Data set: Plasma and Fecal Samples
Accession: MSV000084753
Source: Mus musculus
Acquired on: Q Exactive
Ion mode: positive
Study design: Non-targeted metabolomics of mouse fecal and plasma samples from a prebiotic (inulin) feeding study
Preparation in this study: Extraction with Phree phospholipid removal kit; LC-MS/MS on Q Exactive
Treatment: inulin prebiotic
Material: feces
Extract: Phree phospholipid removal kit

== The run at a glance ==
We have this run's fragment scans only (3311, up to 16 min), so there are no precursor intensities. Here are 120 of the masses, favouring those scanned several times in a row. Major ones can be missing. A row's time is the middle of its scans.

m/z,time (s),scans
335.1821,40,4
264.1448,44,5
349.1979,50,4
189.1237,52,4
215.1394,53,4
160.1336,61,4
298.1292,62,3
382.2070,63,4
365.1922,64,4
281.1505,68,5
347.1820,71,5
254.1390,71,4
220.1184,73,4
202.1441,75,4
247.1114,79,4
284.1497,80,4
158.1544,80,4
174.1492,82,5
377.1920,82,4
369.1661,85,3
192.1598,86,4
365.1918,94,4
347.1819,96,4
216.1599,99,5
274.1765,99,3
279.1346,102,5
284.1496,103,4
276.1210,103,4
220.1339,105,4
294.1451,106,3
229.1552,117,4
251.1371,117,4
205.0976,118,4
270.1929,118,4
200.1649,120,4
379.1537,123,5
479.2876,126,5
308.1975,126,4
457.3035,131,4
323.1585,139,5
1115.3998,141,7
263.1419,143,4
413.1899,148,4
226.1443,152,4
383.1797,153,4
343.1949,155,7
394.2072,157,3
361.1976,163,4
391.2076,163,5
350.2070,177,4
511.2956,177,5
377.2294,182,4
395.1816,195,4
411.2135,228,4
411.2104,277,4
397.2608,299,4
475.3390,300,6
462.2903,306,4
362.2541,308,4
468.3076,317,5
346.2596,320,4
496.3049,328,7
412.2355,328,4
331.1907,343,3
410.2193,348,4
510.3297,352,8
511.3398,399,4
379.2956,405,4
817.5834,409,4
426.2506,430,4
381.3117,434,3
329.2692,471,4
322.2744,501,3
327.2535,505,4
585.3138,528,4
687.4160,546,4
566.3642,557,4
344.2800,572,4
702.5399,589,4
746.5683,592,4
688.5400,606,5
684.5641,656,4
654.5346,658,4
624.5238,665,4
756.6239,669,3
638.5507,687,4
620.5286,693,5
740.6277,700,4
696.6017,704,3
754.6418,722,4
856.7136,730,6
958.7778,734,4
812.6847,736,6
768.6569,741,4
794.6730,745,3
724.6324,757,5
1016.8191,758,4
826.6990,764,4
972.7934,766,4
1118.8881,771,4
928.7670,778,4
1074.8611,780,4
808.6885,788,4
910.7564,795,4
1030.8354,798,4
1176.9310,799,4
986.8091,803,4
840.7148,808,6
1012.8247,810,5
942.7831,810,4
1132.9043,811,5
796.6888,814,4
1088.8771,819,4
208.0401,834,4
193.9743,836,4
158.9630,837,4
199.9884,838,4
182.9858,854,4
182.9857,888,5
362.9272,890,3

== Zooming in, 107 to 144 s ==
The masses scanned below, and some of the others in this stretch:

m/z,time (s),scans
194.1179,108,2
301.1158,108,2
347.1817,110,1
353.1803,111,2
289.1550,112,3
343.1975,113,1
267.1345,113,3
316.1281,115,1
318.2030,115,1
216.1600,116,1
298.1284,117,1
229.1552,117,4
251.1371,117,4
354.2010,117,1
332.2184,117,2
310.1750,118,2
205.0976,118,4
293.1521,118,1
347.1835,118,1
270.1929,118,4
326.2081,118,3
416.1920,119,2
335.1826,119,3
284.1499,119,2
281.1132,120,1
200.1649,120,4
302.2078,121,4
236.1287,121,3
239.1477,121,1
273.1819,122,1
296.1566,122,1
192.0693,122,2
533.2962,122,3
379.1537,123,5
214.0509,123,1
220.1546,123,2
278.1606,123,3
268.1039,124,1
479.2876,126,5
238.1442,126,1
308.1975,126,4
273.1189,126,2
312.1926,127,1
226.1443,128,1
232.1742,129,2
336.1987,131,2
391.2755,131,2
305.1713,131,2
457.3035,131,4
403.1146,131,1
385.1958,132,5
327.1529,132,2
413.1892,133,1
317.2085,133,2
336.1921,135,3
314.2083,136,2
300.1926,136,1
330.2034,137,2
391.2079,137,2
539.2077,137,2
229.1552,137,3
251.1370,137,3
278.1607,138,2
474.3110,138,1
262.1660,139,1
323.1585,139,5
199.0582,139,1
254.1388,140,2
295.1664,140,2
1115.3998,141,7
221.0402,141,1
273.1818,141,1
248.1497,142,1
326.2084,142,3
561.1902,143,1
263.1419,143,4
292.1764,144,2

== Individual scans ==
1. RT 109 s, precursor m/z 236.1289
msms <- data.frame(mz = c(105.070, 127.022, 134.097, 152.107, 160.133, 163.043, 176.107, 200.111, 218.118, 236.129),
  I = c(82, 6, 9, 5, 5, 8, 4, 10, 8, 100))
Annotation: Ion formula C13H18NO3+; adduct and structure open.
Peak formulas, by exact mass: 105.070 = C8H9+ | 134.097 = C9H12N+ | 152.107 = C9H14NO+ | 176.107 = C11H14NO+ | 218.118 = C13H16NO2+ | 236.129 = C13H18NO3+ precursor

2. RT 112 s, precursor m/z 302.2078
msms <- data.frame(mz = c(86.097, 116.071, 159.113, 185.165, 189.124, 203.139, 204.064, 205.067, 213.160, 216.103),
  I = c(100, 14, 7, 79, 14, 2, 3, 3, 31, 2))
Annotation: C14H28N3O4+; most likely C14H27N3O4 as [M+H]+. No structure assigned.
Peak formulas, by exact mass: 86.097 = C5H12N+ | 116.071 = C5H10NO2+ | 159.113 = C7H15N2O2+ | 185.165 = C10H21N2O+ | 189.124 = C8H17N2O3+ | 213.160 = C11H21N2O2+

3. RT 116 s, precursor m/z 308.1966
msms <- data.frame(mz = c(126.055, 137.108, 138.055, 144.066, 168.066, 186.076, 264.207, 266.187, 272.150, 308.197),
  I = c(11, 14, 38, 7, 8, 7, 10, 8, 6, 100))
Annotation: C16H26N3O3+; most likely C16H25N3O3 as [M+H]+. No structure assigned.
Possible structures for C16H25N3O3 [M+H]+ (probability): CC(=O)NC(CCCCNCCCc1cccnc1)C(=O)O (in silico) (17%) | something else (83%)
Peak formulas, by exact mass: 126.055 = C6H8NO2+ | 137.108 = C8H13N2+ | 138.055 = C7H8NO2+ | 144.066 = C6H10NO3+ | 168.066 = C8H10NO3+ | 264.207 = C15H26N3O+ | 266.187 = C14H24N3O2+ | 308.197 = C16H26N3O3+ precursor

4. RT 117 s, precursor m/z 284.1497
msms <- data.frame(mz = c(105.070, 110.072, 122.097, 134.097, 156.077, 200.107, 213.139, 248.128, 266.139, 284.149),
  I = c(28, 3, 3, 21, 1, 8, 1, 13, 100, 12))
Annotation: C14H22NO5+; most likely C14H21NO5 as [M+H]+. No structure assigned.
Possible structures for C14H21NO5 [M+H]+ (probability): 3,4,5,6-tetrahydroxy-2-(2-phenylethylamino)hexanal, O=CC(NCCc1ccccc1)C(O)C(O)C(O)CO (14%) | OCC1OC(O)(CNCCc2ccccc2)C(O)C1O (in silico) (5%) | OC1COC(O)(CNCCc2ccccc2)C(O)C1O (in silico) (5%) | OCC1(O)OC(CNCCc2ccccc2)C(O)C1O (3%) | something else (73%)
Peak formulas, by exact mass: 105.070 = C8H9+ | 134.097 = C9H12N+ | 200.107 = C13H14NO+ | 248.128 = C14H18NO3+ | 266.139 = C14H20NO4+ | 284.149 = C14H22NO5+ precursor

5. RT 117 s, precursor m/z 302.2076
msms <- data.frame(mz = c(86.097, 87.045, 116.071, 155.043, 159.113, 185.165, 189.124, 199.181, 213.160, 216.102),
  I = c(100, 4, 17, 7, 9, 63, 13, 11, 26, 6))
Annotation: C14H28N3O4+; most likely C14H27N3O4 as [M+H]+. No structure assigned.
Peak formulas, by exact mass: 86.097 = C5H12N+ | 116.071 = C5H10NO2+ | 159.113 = C7H15N2O2+ | 185.165 = C10H21N2O+ | 189.124 = C8H17N2O3+ | 199.181 = C11H23N2O+ | 213.160 = C11H21N2O2+

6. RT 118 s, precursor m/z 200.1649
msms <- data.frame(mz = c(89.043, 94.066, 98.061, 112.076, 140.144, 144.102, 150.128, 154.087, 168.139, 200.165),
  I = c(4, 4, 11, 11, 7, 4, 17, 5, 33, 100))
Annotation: Ion formula C11H22NO2+; adduct and structure open.
Peak formulas, by exact mass: 94.066 = C6H8N+ | 98.061 = C5H8NO+ | 112.076 = C6H10NO+ | 140.144 = C9H18N+ | 144.102 = C7H14NO2+ | 150.128 = C10H16N+ | 168.139 = C10H18NO+ | 200.165 = C11H22NO2+ precursor

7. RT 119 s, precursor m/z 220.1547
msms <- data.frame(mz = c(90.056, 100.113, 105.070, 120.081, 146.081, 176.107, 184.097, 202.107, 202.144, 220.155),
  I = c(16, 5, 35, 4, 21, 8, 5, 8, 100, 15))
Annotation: C10H22NO4+; most likely C10H21NO4 as [M+H]+. No structure assigned.
Peak formulas, by exact mass: 90.056 = C3H8NO2+ | 100.113 = C6H14N+ | 105.070 = C8H9+ | 120.081 = C8H10N+ | 146.081 = C6H12NO3+ | 202.144 = C10H20NO3+ | 220.155 = C10H22NO4+ precursor

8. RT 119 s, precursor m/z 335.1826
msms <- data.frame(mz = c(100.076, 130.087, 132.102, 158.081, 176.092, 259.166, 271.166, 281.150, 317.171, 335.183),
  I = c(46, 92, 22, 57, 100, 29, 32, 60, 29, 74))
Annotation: C14H27N2O7+; most likely C14H26N2O7 as [M+H]+. No structure assigned.
Peak formulas, by exact mass: 100.076 = C5H10NO+ | 130.087 = C6H12NO2+ | 132.102 = C6H14NO2+ | 158.081 = C7H12NO3+ | 176.092 = C7H14NO4+ | 259.166 = C12H23N2O4+ | 271.166 = C13H23N2O4+ | 281.150 = C14H21N2O4+ | 317.171 = C14H25N2O6+ | 335.183 = C14H27N2O7+ precursor

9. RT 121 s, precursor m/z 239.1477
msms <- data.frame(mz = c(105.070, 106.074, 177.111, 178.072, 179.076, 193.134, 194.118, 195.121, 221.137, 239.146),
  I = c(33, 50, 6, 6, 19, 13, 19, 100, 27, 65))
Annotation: Ion formula C13H20NO3+; adduct and structure open. What was isolated is the M+1 isotope of that ion.

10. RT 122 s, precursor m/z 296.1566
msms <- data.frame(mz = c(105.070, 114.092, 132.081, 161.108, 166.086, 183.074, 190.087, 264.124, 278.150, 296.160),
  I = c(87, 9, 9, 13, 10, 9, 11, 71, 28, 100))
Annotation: Unknown.

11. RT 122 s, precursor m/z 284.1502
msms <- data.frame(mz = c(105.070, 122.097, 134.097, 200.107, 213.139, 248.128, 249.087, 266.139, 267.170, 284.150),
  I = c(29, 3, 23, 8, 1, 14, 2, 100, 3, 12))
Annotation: C14H22NO5+; most likely C14H21NO5 as [M+H]+. No structure assigned.
Peak formulas, by exact mass: 105.070 = C8H9+ | 134.097 = C9H12N+ | 200.107 = C13H14NO+ | 248.128 = C14H18NO3+ | 266.139 = C14H20NO4+ | 284.150 = C14H22NO5+ precursor

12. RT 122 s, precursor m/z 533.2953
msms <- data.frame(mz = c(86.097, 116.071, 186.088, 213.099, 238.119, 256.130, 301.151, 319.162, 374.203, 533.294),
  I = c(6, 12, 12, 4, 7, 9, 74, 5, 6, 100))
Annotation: Fragments with one fitting formula: 116.071 C5H10NO2+, 86.097 C5H12N+.

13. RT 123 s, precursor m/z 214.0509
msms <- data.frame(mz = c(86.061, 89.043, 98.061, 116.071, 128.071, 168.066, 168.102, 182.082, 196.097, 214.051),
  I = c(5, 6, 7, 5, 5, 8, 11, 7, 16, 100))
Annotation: Tentative composition C7H13NNaO3S+. A better scan would help confirm this.

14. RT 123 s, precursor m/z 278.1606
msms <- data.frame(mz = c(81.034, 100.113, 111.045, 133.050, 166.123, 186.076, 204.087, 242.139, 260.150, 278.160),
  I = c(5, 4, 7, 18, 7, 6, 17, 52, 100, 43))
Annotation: Tentative composition C12H24NO6+.
Peak formulas, by exact mass: 81.034 = C5H5O+ | 111.045 = C6H7O2+ | 133.050 = C5H9O4+ | 166.123 = C10H16NO+ | 204.087 = C8H14NO5+ | 242.139 = C12H20NO4+ | 260.150 = C12H22NO5+ | 278.160 = C12H24NO6+ precursor

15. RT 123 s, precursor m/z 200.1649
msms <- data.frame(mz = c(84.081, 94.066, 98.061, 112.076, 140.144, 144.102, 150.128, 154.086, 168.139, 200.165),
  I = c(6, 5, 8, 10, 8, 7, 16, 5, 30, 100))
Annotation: Ion formula C11H22NO2+; adduct and structure open.
Peak formulas, by exact mass: 84.081 = C5H10N+ | 94.066 = C6H8N+ | 98.061 = C5H8NO+ | 112.076 = C6H10NO+ | 140.144 = C9H18N+ | 144.102 = C7H14NO2+ | 150.128 = C10H16N+ | 168.139 = C10H18NO+ | 200.165 = C11H22NO2+ precursor

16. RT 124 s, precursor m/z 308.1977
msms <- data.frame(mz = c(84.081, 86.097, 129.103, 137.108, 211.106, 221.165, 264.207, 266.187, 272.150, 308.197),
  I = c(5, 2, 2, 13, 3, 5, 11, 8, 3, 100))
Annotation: C16H26N3O3+; most likely C16H25N3O3 as [M+H]+. No structure assigned.
Possible structures for C16H25N3O3 [M+H]+ (probability): CC(=O)NC(CCCCNCCCc1cccnc1)C(=O)O (in silico) (15%) | CC(=O)NC(CCCCN=c1cc(C)n(C)c(C)c1)C(=O)O (in silico) (3%) | something else (82%)
Peak formulas, by exact mass: 84.081 = C5H10N+ | 86.097 = C5H12N+ | 129.103 = C6H13N2O+ | 137.108 = C8H13N2+ | 221.165 = C13H21N2O+ | 264.207 = C15H26N3O+ | 266.187 = C14H24N3O2+ | 308.197 = C16H26N3O3+ precursor

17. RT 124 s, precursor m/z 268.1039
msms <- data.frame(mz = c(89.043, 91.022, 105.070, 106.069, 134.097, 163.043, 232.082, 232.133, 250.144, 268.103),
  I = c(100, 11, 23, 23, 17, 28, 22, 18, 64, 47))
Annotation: Tentative composition C10H14N5O4+. This spectrum alone may not be enough to confirm it. Much of the strong signal is not assigned to this ion.

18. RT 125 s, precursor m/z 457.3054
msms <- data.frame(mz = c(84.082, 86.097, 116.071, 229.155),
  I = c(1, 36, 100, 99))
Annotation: Ion formula C22H41N4O6+; adduct and structure open.
Peak formulas, by exact mass: 86.097 = C5H12N+ | 116.071 = C5H10NO2+ | 229.155 = C11H21N2O3+

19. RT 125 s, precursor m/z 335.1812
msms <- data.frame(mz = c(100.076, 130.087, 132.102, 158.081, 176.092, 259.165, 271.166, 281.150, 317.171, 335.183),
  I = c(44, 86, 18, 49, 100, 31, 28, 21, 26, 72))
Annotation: C14H27N2O7+; most likely C14H26N2O7 as [M+H]+. No structure assigned. Class: Carboxylic acids and derivatives.
Peak formulas, by exact mass: 100.076 = C5H10NO+ | 130.087 = C6H12NO2+ | 132.102 = C6H14NO2+ | 158.081 = C7H12NO3+ | 176.092 = C7H14NO4+ | 259.165 = C12H23N2O4+ | 271.166 = C13H23N2O4+ | 281.150 = C14H21N2O4+ | 317.171 = C14H25N2O6+ | 335.183 = C14H27N2O7+ precursor

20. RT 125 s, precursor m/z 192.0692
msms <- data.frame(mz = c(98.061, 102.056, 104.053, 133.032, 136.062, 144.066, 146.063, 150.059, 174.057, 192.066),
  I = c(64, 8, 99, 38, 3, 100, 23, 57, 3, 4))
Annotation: Level 2: N-acetyl-dl-methionine | C7H13NO3S | [M+H]+ | CSCCC(NC(C)=O)C(=O)O The spectrum does not separate it from CCCC(=O)NC(CS)C(=O)O.
Peak formulas, by exact mass: 98.061 = C5H8NO+ | 102.056 = C4H8NO2+ | 104.053 = C4H10NS+ | 133.032 = C5H9O2S+ | 144.066 = C6H10NO3+ | 146.063 = C6H12NOS+ | 150.059 = C5H12NO2S+

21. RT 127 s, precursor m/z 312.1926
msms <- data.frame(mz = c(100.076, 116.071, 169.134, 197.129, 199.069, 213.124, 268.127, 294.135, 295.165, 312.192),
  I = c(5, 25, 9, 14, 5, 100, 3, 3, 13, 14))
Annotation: [M+H]+ of C15H25N3O4; probably Val-pro-pro, CC(C)C(N)C(=O)N1CCCC1C(=O)N1CCCC1C(=O)O or a near isomer.
Possible structures for C15H25N3O4 [M+H]+ (probability): Val-pro-pro, CC(C)C(N)C(=O)N1CCCC1C(=O)N1CCCC1C(=O)O (33%) | NCCCCC(=O)N1CCCC1C(=O)N1CCCC1C(=O)O (in silico) (4%) | something else (63%)
Peak formulas, by exact mass: 100.076 = C5H10NO+ | 116.071 = C5H10NO2+ | 169.134 = C9H17N2O+ | 197.129 = C10H17N2O2+ | 213.124 = C10H17N2O3+ | 295.165 = C15H23N2O4+ | 312.192 = C15H26N3O4+ precursor

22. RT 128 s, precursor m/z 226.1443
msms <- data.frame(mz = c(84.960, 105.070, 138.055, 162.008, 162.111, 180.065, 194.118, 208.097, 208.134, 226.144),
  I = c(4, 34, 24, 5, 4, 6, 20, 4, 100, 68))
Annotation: C12H20NO3+; most likely C12H19NO3 as [M+H]+. No structure assigned.
Peak formulas, by exact mass: 105.070 = C8H9+ | 138.055 = C7H8NO2+ | 194.118 = C11H16NO2+ | 208.134 = C12H18NO2+ | 226.144 = C12H20NO3+ precursor

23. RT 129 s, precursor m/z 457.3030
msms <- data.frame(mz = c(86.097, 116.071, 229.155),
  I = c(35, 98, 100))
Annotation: Ion formula C22H41N4O6+; adduct and structure open.
Peak formulas, by exact mass: 86.097 = C5H12N+ | 116.071 = C5H10NO2+ | 229.155 = C11H21N2O3+

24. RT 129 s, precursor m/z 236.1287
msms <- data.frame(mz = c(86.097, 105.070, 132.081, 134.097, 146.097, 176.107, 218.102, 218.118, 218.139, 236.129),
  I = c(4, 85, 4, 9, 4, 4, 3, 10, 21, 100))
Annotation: Ion formula C13H18NO3+; adduct and structure open.
Peak formulas, by exact mass: 86.097 = C5H12N+ | 105.070 = C8H9+ | 132.081 = C9H10N+ | 134.097 = C9H12N+ | 146.097 = C10H12N+ | 176.107 = C11H14NO+ | 218.118 = C13H16NO2+ | 236.129 = C13H18NO3+ precursor

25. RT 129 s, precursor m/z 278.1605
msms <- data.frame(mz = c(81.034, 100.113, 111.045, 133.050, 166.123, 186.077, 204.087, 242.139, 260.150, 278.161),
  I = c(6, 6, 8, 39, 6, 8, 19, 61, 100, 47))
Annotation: Tentative composition C12H24NO6+.
Peak formulas, by exact mass: 81.034 = C5H5O+ | 100.113 = C6H14N+ | 111.045 = C6H7O2+ | 133.050 = C5H9O4+ | 166.123 = C10H16NO+ | 204.087 = C8H14NO5+ | 242.139 = C12H20NO4+ | 260.150 = C12H22NO5+ | 278.161 = C12H24NO6+ precursor

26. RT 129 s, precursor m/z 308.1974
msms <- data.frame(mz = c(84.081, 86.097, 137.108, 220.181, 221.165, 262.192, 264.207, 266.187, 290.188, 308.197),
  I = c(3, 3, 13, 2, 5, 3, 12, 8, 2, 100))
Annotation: C16H26N3O3+; most likely C16H25N3O3 as [M+H]+. No structure assigned. Class: Carboxylic acids and derivatives.
Possible structures for C16H25N3O3 [M+H]+ (probability): CC(=O)NC(CCCCNCCCc1cccnc1)C(=O)O (in silico) (15%) | CC(=O)NC(CCCCN=c1cc(C)n(C)c(C)c1)C(=O)O (in silico) (3%) | something else (82%)
Peak formulas, by exact mass: 84.081 = C5H10N+ | 86.097 = C5H12N+ | 137.108 = C8H13N2+ | 220.181 = C13H22N3+ | 221.165 = C13H21N2O+ | 262.192 = C15H24N3O+ | 264.207 = C15H26N3O+ | 266.187 = C14H24N3O2+ | 290.188 = C16H24N3O2+ | 308.197 = C16H26N3O3+ precursor

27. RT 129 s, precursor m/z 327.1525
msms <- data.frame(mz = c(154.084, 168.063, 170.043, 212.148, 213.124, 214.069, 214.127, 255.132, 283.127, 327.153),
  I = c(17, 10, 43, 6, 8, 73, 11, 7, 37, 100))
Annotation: C13H24N2NaO6+; most likely C13H24N2O6 as [M+Na]+. No structure assigned.
Peak formulas, by exact mass: 154.084 = C6H13NNaO2+ | 168.063 = C6H11NNaO3+ | 170.043 = C5H9NNaO4+ | 213.124 = C10H17N2O3+ | 214.069 = C7H13NNaO5+ | 255.132 = C10H20N2NaO4+ | 283.127 = C11H20N2NaO5+ | 327.153 = C13H24N2NaO6+ precursor

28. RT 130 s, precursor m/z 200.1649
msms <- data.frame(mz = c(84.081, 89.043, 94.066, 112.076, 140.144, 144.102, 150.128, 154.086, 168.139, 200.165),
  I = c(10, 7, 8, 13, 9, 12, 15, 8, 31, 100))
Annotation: Ion formula C11H22NO2+; adduct and structure open.
Peak formulas, by exact mass: 84.081 = C5H10N+ | 94.066 = C6H8N+ | 112.076 = C6H10NO+ | 140.144 = C9H18N+ | 144.102 = C7H14NO2+ | 150.128 = C10H16N+ | 168.139 = C10H18NO+ | 200.165 = C11H22NO2+ precursor

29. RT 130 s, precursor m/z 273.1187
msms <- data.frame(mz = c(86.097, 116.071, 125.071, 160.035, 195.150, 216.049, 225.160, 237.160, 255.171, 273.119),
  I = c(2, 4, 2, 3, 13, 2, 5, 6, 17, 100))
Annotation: Fragments with one fitting formula: 116.071 C5H10NO2+, 86.097 C5H12N+.

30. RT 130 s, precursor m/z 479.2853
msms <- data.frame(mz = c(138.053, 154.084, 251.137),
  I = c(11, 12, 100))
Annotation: Ion formula C22H40N4NaO6+; adduct and structure open. Class: Carboxylic acids and derivatives.
Peak formulas, by exact mass: 138.053 = C5H9NNaO2+ | 154.084 = C6H13NNaO2+

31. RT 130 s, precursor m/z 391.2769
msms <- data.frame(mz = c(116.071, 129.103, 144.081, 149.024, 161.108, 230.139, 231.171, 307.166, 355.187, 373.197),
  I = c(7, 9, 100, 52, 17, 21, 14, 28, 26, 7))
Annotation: C26H34N2O, seen as [M+H]+: FA 16:4 amide of tryptamine.
Peak formulas, by exact mass: 129.103 = C6H13N2O+ | 144.081 = C10H10N+ | 161.108 = C10H13N2+

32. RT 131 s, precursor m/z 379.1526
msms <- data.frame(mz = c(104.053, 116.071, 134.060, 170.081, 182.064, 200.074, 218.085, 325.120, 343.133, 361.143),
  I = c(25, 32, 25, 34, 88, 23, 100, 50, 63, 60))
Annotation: Ranked ion formulas (unconfirmed): C15H27N2O7S+ 0.26. Precursor loses H2O to 361.143, 2 H2O to 343.133. Fragments with one fitting formula: 116.071 C5H10NO2+.

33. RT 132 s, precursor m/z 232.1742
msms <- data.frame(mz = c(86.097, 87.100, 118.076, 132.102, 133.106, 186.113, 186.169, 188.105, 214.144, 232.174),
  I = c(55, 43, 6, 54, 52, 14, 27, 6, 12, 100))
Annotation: Ion formula C11H23N2O3+; adduct and structure open. What was isolated is the M+1 isotope of that ion.

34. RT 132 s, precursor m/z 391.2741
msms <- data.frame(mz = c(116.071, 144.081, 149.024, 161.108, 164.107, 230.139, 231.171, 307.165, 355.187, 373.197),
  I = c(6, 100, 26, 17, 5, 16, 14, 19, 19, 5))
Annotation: [M+H]+ of FA 16:4 amide of tryptamine, C26H34N2O; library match, given at the level the spectrum supports. Double-bond position and branching are not determined.
Peak formulas, by exact mass: 144.081 = C10H10N+ | 161.108 = C10H13N2+ | 164.107 = C10H14NO+

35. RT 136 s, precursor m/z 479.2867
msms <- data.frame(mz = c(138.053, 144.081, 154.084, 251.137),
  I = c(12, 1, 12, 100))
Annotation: Ion formula C22H40N4NaO6+; adduct and structure open. Class: Carboxylic acids and derivatives.
Peak formulas, by exact mass: 138.053 = C5H9NNaO2+ | 154.084 = C6H13NNaO2+

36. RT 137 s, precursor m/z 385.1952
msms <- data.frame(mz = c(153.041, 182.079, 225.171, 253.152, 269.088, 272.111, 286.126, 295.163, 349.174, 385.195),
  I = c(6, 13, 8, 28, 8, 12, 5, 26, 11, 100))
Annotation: Tentative composition C16H30N2NaO7+.
Peak formulas, by exact mass: 182.079 = C7H13NNaO3+ | 253.152 = C11H22N2NaO3+ | 272.111 = C10H19NNaO6+ | 286.126 = C11H21NNaO6+ | 295.163 = C13H24N2NaO4+ | 385.195 = C16H30N2NaO7+ precursor

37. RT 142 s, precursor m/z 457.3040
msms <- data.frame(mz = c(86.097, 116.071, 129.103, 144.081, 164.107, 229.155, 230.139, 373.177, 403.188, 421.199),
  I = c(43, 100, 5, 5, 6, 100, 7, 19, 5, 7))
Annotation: Ion formula C22H41N4O6+; adduct and structure open. Class: Carboxylic acids and derivatives.
Peak formulas, by exact mass: 86.097 = C5H12N+ | 116.071 = C5H10NO2+ | 129.103 = C6H13N2O+ | 144.081 = C10H10N+ | 164.107 = C10H14NO+ | 229.155 = C11H21N2O3+ | 230.139 = C11H20NO4+

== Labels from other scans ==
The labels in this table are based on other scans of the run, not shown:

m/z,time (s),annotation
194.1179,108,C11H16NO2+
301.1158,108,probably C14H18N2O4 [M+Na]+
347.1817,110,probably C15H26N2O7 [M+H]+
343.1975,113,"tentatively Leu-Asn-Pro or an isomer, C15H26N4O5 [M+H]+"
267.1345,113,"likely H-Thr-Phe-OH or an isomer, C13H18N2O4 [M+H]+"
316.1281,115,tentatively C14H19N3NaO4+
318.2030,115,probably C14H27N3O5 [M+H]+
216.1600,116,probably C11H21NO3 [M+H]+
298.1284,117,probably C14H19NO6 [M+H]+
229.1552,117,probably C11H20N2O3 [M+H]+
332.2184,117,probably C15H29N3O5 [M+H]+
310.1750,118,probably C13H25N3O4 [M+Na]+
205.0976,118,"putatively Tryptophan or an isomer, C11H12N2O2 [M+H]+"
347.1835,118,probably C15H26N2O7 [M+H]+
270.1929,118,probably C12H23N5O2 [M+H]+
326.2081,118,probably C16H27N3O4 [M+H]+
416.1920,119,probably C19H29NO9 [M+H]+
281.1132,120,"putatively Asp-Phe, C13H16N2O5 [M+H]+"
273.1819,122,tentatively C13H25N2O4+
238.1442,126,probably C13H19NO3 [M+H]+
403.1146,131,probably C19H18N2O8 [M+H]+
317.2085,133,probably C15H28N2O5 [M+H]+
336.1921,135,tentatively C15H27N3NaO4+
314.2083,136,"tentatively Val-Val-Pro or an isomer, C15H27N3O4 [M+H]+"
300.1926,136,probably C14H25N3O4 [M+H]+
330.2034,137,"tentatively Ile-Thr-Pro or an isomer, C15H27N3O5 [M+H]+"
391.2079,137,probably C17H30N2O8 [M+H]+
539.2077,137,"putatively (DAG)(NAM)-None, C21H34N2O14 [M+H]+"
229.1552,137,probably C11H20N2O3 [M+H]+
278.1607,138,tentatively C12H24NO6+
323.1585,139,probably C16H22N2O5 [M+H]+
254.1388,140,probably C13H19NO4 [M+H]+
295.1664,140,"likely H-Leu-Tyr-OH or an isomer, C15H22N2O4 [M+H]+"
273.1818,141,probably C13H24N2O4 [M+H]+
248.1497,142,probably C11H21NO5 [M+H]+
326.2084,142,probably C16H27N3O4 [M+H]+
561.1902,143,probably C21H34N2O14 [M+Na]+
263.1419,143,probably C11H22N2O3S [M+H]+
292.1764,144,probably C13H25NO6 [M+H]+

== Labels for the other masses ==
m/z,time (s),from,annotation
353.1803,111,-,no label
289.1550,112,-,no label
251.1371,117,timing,probably [M+Na]+ of the molecule that gives 229.1552 (C11H20N2O3)
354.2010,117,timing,probably [M+Na]+ of the molecule that gives 332.2184 (C15H29N3O5)
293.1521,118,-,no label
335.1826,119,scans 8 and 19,probably C14H26N2O7 [M+H]+
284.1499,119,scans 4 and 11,probably C14H21NO5 [M+H]+
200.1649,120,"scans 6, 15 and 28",C11H22NO2+
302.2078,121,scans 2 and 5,probably C14H27N3O4 [M+H]+
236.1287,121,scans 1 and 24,C13H18NO3+
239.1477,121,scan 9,perhaps an isotope peak of C13H20NO3+
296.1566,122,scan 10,no label
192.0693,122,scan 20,"putatively N-acetyl-dl-methionine or an isomer, C7H13NO3S [M+H]+"
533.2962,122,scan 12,no label
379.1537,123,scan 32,no label
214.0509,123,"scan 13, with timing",probably [M+Na]+ of the molecule that gives 192.0693 (putatively N-acetyl-dl-methionine or an isomer)
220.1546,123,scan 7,probably C10H21NO4 [M+H]+
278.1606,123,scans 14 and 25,tentatively C12H24NO6+
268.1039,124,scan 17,tentatively C10H14N5O4+ (the spectrum may be mixed)
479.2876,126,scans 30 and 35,C22H40N4NaO6+
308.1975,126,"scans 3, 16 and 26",probably C16H25N3O3 [M+H]+
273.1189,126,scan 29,no label
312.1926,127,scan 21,"likely Val-pro-pro or an isomer, C15H25N3O4 [M+H]+"
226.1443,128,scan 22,probably C12H19NO3 [M+H]+
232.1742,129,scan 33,perhaps an isotope peak of C11H23N2O3+
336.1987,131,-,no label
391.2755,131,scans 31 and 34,"putatively FA 16:4 amide of tryptamine, C26H34N2O [M+H]+"
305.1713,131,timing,probably [M+H]+ of the molecule that gives 327.1529 (C13H24N2O6)
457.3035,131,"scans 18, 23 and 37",C22H41N4O6+
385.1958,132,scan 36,tentatively C16H30N2NaO7+
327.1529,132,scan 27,probably C13H24N2O6 [M+Na]+
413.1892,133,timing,probably [M+Na]+ of the molecule that gives 391.2079 (C17H30N2O8)
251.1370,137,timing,probably [M+Na]+ of the molecule that gives 229.1552 (C11H20N2O3)
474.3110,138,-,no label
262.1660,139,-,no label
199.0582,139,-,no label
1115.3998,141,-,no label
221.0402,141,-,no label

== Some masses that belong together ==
- At 117 s, 2 masses probably come from one molecule, C11H20N2O3: 229.1552 [M+H]+ and 251.1371 [M+Na]+.
- At 117 s, 2 masses probably come from one molecule, C15H29N3O5: 332.2184 [M+H]+ and 354.2010 [M+Na]+.
- At 122 s, 2 masses probably come from one molecule, putatively N-acetyl-dl-methionine or an isomer (C7H13NO3S): 192.0693 [M+H]+ and 214.0509 [M+Na]+.
- At 132 s, 2 masses probably come from one molecule, C13H24N2O6: 327.1529 [M+Na]+ and 305.1713 [M+H]+.
- At 137 s, 2 masses probably come from one molecule, C17H30N2O8: 391.2079 [M+H]+ and 413.1892 [M+Na]+.
- At 137 s, 2 masses probably come from one molecule, C11H20N2O3: 229.1552 [M+H]+ and 251.1370 [M+Na]+.